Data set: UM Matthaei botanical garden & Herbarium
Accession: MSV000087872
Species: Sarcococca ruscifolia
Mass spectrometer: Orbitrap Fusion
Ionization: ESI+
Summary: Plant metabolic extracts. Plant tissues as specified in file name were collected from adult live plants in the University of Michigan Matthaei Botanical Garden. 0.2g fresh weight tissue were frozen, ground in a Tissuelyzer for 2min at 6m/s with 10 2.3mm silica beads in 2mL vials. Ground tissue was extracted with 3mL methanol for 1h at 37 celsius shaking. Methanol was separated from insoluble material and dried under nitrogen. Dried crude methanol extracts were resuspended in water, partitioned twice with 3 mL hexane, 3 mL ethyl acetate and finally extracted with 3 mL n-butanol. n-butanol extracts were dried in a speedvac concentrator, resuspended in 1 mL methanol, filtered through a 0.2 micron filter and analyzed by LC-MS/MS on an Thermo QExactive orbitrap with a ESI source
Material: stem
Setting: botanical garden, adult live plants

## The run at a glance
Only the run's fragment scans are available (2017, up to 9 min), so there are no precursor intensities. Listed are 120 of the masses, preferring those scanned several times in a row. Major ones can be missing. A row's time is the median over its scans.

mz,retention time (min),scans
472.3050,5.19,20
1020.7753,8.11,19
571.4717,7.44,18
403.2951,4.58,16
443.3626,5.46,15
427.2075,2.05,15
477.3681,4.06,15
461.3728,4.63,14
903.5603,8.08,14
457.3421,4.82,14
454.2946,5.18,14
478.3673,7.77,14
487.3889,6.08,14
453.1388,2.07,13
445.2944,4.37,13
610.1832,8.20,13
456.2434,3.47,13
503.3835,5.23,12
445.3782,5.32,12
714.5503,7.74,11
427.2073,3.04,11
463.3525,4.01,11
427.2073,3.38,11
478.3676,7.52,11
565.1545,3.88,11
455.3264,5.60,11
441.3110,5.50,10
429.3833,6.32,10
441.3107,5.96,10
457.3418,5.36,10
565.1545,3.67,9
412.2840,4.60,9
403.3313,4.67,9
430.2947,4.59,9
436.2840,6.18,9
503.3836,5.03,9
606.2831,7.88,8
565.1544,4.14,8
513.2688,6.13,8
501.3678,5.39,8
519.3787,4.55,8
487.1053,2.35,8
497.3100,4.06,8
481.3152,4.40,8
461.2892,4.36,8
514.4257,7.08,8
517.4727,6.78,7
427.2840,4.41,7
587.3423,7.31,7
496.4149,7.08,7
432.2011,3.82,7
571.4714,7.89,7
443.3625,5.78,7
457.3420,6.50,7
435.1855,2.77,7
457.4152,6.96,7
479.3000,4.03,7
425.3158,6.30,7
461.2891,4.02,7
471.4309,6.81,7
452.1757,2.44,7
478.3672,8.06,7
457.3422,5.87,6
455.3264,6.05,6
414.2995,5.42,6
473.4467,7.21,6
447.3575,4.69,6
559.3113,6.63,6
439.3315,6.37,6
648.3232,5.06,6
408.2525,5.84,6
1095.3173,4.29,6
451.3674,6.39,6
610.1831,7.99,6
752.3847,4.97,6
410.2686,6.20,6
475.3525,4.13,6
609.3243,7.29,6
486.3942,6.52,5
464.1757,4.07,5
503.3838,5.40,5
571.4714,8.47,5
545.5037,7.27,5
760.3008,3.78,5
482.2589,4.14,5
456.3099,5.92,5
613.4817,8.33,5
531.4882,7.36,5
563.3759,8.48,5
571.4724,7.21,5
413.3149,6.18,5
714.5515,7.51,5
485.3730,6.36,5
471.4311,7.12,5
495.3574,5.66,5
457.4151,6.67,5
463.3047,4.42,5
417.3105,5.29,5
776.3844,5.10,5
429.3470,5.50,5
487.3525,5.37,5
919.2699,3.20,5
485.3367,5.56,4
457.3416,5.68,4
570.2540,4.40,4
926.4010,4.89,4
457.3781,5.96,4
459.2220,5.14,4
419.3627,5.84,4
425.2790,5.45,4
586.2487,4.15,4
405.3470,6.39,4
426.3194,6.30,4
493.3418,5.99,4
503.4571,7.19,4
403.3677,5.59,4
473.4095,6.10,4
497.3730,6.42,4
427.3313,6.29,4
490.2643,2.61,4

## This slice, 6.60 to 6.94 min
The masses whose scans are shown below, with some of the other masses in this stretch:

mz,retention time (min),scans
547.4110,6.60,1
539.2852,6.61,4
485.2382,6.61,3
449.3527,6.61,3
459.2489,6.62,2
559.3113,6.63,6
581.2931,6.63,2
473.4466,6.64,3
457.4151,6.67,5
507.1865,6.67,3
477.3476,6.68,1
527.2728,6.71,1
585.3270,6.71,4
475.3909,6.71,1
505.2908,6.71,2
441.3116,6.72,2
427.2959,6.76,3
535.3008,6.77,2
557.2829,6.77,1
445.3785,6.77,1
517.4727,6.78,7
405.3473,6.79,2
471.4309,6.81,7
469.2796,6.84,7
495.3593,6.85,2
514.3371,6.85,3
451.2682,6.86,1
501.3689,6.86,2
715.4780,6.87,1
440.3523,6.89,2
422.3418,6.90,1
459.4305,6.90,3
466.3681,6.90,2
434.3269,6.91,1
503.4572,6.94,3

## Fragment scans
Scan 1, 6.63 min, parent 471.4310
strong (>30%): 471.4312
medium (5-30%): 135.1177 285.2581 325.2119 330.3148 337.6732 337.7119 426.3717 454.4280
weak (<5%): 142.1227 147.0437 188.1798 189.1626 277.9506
Ion formula probably C31H55N2O+. A better scan would help confirm this.
Structure candidates for C31H54N2O [M+H]+, most likely first:
- CC(=CC(=O)N(C)C1CCC2(C)C(CCC3C2CCC2(C)C3CCC2C(C)N(C)C)C1)C(C)C, p=20%
- other, p=80%

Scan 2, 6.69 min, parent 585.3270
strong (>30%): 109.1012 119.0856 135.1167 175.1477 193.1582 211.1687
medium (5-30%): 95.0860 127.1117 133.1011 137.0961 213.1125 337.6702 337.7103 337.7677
By mass alone: 137.0961 C9H13O+, 135.1167 C10H15+, 127.1117 C8H15O+, 119.0856 C9H11+, 109.1012 C8H13+. Formula candidates: C30H49O11+ 0.36; C31H45N4O7+ 0.11. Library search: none.

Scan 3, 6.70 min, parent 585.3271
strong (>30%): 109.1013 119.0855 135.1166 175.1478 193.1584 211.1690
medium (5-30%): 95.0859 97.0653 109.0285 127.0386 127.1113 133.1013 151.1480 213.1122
By mass alone: 135.1166 C10H15+, 127.1113 C8H15O+, 127.0386 C6H7O3+, 119.0855 C9H11+, 109.1013 C8H13+. Formula candidates: C30H49O11+ 0.39. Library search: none.

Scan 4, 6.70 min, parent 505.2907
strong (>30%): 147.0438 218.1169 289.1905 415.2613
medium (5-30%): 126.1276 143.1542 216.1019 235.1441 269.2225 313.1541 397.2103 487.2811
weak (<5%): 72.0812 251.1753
Neutral losses: H2O to 487.2811. By mass alone: 143.1542 C8H19N2+, 126.1276 C8H16N+. Formula: undetermined. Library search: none.

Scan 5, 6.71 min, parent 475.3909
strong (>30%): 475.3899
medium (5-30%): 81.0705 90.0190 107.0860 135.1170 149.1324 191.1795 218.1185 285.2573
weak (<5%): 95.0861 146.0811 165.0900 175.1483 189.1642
By mass alone: 149.1324 C11H17+, 146.0811 C6H12NO3+, 135.1170 C10H15+. Formula: undetermined. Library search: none.

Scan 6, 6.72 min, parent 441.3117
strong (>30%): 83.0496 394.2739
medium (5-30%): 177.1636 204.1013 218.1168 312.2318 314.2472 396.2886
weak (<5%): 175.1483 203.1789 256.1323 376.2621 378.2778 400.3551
By mass alone: 83.0496 C5H7O+. Formula candidates: C27H41N2O3+ 0.13. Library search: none.

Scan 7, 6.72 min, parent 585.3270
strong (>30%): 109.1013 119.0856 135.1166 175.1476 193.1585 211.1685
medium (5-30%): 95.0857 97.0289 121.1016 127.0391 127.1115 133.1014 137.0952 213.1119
By mass alone: 135.1166 C10H15+, 127.1115 C8H15O+, 127.0391 C6H7O3+, 119.0856 C9H11+, 109.1013 C8H13+. Formula: undetermined. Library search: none.

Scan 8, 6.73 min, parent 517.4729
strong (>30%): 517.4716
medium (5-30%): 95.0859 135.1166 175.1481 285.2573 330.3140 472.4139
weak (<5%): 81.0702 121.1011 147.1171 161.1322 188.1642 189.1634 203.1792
By mass alone: 161.1322 C12H17+, 135.1166 C10H15+, 121.1011 C9H13+, 95.0859 C7H11+, 81.0702 C6H9+. Formula: undetermined. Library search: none.

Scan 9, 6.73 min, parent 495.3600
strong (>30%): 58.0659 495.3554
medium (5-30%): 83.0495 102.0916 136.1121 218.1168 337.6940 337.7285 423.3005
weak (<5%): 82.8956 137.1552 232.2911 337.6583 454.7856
By mass alone: 136.1121 C9H14N+, 102.0916 C5H12NO+, 83.0495 C5H7O+. Formula: undetermined. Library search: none.

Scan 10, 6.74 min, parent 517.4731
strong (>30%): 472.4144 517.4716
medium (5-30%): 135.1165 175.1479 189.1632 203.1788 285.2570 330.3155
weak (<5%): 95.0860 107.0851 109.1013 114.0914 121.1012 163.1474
By mass alone: 135.1165 C10H15+, 121.1012 C9H13+, 114.0914 C6H12NO+, 109.1013 C8H13+, 107.0851 C8H11+. Formula candidates: C33H61N2O2+ 0.25. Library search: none.

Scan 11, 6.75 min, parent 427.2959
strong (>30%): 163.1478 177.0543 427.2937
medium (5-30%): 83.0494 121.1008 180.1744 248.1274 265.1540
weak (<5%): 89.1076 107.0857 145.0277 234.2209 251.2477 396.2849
Assigned product ions: 265.1540 C14H21N2O3+, 248.1274 C14H18NO3+, 180.1744 C12H22N+, 177.0543 C10H9O3+, 163.1478 C12H19+, 83.0494 C5H7O+. Ion C26H39N2O3+, likely [M+H]+ of C26H38N2O3; structure open.
Structure candidates for C26H38N2O3 [M+H]+, most likely first:
- COc1cc(C=CC(=O)NCCCCNC23CC4CC(C)(CC(C)(C4)C2)C3)ccc1O, p=61%
- other, p=39%

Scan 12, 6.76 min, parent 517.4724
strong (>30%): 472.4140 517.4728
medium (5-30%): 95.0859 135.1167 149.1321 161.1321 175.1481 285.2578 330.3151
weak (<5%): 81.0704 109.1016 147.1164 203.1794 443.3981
Neutral losses: C2H7N to 472.4140. Formula candidates: C33H61N2O2+ 0.59. The first would be C33H60N2O2 as [M+H]+. If C33H61N2O2+: peaks explained: 472.4140 C31H54NO2+, 285.2578 C21H33+. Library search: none.

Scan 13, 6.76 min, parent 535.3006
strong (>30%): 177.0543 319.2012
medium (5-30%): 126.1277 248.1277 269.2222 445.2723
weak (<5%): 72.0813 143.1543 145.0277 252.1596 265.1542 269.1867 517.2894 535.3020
Fragments: 319.2012 C18H27N2O3+, 177.0543 C10H9O3+. Ion C28H43N2O8+, likely [M+H]+ of C28H42N2O8; structure open.

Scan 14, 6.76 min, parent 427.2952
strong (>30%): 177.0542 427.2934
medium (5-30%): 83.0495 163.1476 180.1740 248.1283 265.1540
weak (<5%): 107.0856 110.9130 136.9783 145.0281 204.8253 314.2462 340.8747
Fragment formulas: 248.1283 C14H18NO3+, 177.0542 C10H9O3+, 163.1476 C12H19+. Ion C26H39N2O3+, likely [M+H]+ of C26H38N2O3; structure open.
Structure candidates for C26H38N2O3 [M+H]+, most likely first:
- COc1cc(C=CC(=O)NCCCCNC23CC4CC(C)(CC(C)(C4)C2)C3)ccc1O, p=60%
- other, p=40%

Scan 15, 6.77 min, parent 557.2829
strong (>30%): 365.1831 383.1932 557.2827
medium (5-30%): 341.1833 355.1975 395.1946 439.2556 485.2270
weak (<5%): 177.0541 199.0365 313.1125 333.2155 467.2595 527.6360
Comes out with scan 13, and the two masses fit one molecule, C28H42N2O8, as [M+H]+ there and [M+Na]+ here. The ion is then C28H42N2NaO8+.

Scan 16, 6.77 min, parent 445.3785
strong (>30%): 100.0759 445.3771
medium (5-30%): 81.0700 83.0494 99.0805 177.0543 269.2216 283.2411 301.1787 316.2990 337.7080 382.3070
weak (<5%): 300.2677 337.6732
Assigned ions: 316.2990 C22H38N+, 100.0759 C5H10NO+. Ion formula probably C28H49N2O2+.
Structure candidates for C28H48N2O2 [M+H]+, most likely first:
- CC(C)=CC(=O)NC1CC2CCC3C(CCC4(C)C3CCC4C(C)N(C)C)C2(C)CC1O, p=16%
- CC=C(C)C(=O)NC1CC2CCC3C(CCC4(C)C3CCC4C(C)N(C)C)C2(C)CC1O, p=4%
- other, p=80%

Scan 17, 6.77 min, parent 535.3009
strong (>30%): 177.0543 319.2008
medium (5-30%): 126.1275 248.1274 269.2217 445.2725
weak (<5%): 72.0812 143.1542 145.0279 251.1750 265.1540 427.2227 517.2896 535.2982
Assigned ions: 319.2008 C18H27N2O3+, 248.1274 C14H18NO3+, 177.0543 C10H9O3+, 126.1275 C8H16N+. Ion C28H43N2O8+, likely [M+H]+ of C28H42N2O8; structure open.

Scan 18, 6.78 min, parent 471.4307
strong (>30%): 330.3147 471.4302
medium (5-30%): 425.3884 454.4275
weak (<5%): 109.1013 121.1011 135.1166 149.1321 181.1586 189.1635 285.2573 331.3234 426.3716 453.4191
Fragments: 426.3716 C29H48NO+, 425.3884 C29H49N2+, 330.3147 C23H40N+, 121.1011 C9H13+. Ion C31H55N2O+, likely [M+H]+ of C31H54N2O; structure open.
Structure candidates for C31H54N2O [M+H]+, most likely first:
- CC(=CC(=O)N(C)C1CCC2(C)C(CCC3C2CCC2(C)C3CCC2C(C)N(C)C)C1)C(C)C, p=37%
- CC(C)C1CC[N+]([O-])=C1CC(C)C1CCC2C3CCC4CC(N(C)C)CCC4(C)C3CCC12C (in silico), p=3%
- other, p=60%

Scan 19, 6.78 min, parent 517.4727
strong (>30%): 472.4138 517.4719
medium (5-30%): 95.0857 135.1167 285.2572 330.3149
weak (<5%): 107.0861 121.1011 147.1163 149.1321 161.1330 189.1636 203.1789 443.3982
By mass alone: 149.1321 C11H17+, 147.1163 C11H15+, 135.1167 C10H15+, 121.1011 C9H13+, 95.0857 C7H11+. Formula candidates: C33H61N2O2+ 0.35. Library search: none.

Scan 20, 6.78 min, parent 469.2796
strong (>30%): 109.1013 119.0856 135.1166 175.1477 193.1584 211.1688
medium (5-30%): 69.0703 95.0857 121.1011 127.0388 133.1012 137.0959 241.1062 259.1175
By mass alone: 135.1166 C10H15+, 133.1012 C10H13+, 119.0856 C9H11+, 109.1013 C8H13+, 69.0703 C5H9+. Formula candidates: C25H41O8+ 0.46. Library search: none.

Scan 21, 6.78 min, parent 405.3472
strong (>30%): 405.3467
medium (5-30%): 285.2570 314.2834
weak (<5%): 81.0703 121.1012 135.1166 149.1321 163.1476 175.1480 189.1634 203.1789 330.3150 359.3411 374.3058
Neutral losses: C3H9NO2 to 314.2834. Assigned ions: 314.2834 C22H36N+, 285.2570 C21H33+, 135.1166 C10H15+. Ion C25H45N2O2+, likely [M+H]+ of C25H44N2O2; structure open. Likely class: Steroids and steroid derivatives.

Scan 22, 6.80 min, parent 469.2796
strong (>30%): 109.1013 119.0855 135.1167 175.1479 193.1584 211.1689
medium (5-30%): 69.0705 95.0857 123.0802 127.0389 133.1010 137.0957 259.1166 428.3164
By mass alone: 137.0957 C9H13O+, 135.1167 C10H15+, 133.1010 C10H13+, 119.0855 C9H11+, 109.1013 C8H13+. Formula candidates: C25H41O8+ 0.49. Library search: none.

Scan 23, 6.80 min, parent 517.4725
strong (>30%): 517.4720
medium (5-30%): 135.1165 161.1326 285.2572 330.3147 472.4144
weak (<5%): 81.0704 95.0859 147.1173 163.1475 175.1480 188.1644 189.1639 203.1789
Neutral losses: C2H7N to 472.4144. By mass alone: 161.1326 C12H17+, 135.1165 C10H15+, 95.0859 C7H11+. Formula candidates: C33H61N2O2+ 0.45. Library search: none.

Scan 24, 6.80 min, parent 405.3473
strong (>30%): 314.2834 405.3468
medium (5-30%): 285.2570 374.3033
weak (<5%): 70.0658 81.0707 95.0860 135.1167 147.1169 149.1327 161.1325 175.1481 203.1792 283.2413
Neutral losses: C3H9NO2 to 314.2834. Fragments: 314.2834 C22H36N+, 285.2570 C21H33+. Ion C25H45N2O2+, likely [M+H]+ of C25H44N2O2; structure open.

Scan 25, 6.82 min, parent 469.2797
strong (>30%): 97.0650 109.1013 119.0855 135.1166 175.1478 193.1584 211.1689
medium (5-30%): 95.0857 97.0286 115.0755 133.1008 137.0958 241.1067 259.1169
By mass alone: 135.1166 C10H15+, 133.1008 C10H13+, 119.0855 C9H11+, 109.1013 C8H13+, 97.0650 C6H9O+. Formula candidates: C25H41O8+ 0.48. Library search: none.

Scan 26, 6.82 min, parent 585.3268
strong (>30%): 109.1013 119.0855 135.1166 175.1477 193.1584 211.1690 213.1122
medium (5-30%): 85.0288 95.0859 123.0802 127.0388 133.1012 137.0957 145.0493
By mass alone: 145.0493 C6H9O4+, 135.1166 C10H15+, 127.0388 C6H7O3+, 119.0855 C9H11+, 109.1013 C8H13+. Formula candidates: C30H49O11+ 0.80. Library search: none.

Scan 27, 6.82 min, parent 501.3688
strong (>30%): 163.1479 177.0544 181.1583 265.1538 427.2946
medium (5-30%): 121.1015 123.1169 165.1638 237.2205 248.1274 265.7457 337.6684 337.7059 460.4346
By mass alone: 165.1638 C12H21+, 163.1479 C12H19+, 123.1169 C9H15+, 121.1015 C9H13+. Formula candidates: C30H49N2O4+ 0.28. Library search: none.

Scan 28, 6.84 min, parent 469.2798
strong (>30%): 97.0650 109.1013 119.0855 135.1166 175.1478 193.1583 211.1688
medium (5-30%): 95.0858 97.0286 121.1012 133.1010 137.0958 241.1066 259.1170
By mass alone: 135.1166 C10H15+, 133.1010 C10H13+, 119.0855 C9H11+, 109.1013 C8H13+, 97.0650 C6H9O+. Formula candidates: C25H41O8+ 0.45. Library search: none.

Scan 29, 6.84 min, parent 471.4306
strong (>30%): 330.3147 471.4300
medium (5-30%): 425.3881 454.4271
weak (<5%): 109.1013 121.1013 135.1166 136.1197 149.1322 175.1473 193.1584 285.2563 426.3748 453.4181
Peaks explained: 425.3881 C29H49N2+, 330.3147 C23H40N+, 135.1166 C10H15+, 109.1013 C8H13+. Ion C31H55N2O+, likely [M+H]+ of C31H54N2O; structure open.
Structure candidates for C31H54N2O [M+H]+, most likely first:
- CC(=CC(=O)N(C)C1CCC2(C)C(CCC3C2CCC2(C)C3CCC2C(C)N(C)C)C1)C(C)C, p=37%
- CC(C)C1CC[N+]([O-])=C1CC(C)C1CCC2C3CCC4CC(N(C)C)CCC4(C)C3CCC12C (in silico), p=3%
- other, p=60%

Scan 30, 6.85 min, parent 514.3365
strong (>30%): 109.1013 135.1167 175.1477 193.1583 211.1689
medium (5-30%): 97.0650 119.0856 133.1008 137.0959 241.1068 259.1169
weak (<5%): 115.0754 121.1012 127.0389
Assigned ions: 211.1689 C13H23O2+, 193.1583 C13H21O+, 135.1167 C10H15+. Ion C27H48NO8+, likely [M+NH4]+ of C27H44O8; structure open.

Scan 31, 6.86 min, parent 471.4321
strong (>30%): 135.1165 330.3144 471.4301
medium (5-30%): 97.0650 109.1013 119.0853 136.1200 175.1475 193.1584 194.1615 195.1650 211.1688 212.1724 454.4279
By mass alone: 135.1165 C10H15+, 119.0853 C9H11+, 109.1013 C8H13+, 97.0650 C6H9O+. Formula: undetermined. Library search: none.

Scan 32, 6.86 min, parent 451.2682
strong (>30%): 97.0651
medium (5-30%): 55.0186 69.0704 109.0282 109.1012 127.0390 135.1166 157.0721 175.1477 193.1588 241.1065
Assigned ions: 97.0651 C6H9O+, 69.0704 C5H9+. Ion formula probably C25H39O7+.
Structure candidates for C25H38O7 [M+H]+, most likely first:
- testosterone glucoside, CC12CCC(=O)C=C1CCC1C2CCC2(C)C(OC3OC(CO)C(O)C(O)C3O)CCC12, p=10%
- other, p=90%

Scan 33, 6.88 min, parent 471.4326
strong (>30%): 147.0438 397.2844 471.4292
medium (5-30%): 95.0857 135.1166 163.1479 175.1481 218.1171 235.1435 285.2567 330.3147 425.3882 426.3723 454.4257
By mass alone: 163.1479 C12H19+, 135.1166 C10H15+, 95.0857 C7H11+. Formula: undetermined. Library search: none.

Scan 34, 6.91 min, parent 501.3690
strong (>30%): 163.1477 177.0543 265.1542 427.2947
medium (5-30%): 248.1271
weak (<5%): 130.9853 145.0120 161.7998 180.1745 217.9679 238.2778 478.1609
By mass alone: 163.1477 C12H19+. Formula candidates: C30H49N2O4+ 0.15. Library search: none.

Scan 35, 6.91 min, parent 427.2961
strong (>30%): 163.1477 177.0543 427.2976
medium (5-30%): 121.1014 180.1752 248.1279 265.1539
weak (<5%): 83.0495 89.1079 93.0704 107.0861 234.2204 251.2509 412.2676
Assigned product ions: 265.1539 C14H21N2O3+, 248.1279 C14H18NO3+, 180.1752 C12H22N+, 177.0543 C10H9O3+, 163.1477 C12H19+, 121.1014 C9H13+. Ion C26H39N2O3+, likely [M+H]+ of C26H38N2O3; structure open.
Structure candidates for C26H38N2O3 [M+H]+, most likely first:
- COc1cc(C=CC(=O)NCCCCNC23CC4CC(C)(CC(C)(C4)C2)C3)ccc1O, p=61%
- other, p=39%

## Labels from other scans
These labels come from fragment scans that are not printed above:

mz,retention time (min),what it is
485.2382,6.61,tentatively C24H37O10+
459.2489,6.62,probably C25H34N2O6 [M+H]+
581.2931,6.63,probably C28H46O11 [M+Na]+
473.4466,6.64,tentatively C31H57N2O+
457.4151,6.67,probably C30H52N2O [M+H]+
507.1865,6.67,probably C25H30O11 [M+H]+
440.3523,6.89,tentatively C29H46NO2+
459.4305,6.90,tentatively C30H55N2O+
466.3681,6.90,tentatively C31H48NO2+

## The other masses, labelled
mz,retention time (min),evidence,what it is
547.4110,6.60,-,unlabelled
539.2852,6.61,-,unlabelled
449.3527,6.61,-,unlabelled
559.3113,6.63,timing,probably [M+H]+ of the molecule that gives 581.2931 (C28H46O11)
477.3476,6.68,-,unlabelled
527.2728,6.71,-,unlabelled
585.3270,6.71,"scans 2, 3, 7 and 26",unlabelled
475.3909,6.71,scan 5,unlabelled
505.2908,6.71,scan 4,unlabelled
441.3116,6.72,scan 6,unlabelled
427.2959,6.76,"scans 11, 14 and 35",probably C26H38N2O3 [M+H]+
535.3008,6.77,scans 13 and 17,probably C28H42N2O8 [M+H]+
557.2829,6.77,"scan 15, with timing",probably [M+Na]+ of the molecule that gives 535.3008 (C28H42N2O8)
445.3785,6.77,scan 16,tentatively C28H49N2O2+
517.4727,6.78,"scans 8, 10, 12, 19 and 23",unlabelled
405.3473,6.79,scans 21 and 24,probably C25H44N2O2 [M+H]+
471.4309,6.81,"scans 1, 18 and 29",probably C31H54N2O [M+H]+
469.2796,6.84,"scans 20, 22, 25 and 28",unlabelled
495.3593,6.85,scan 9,unlabelled
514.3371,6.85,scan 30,probably C27H44O8 [M+NH4]+
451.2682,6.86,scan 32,tentatively C25H39O7+
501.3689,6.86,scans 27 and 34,unlabelled
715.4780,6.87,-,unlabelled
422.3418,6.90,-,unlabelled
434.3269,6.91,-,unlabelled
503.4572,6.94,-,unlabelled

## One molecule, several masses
- At 6.63 min, 2 masses probably come from one molecule, C28H46O11: 581.2931 [M+Na]+ and 559.3113 [M+H]+.
- At 6.77 min, 2 masses probably come from one molecule, C28H42N2O8: 535.3008 [M+H]+ and 557.2829 [M+Na]+.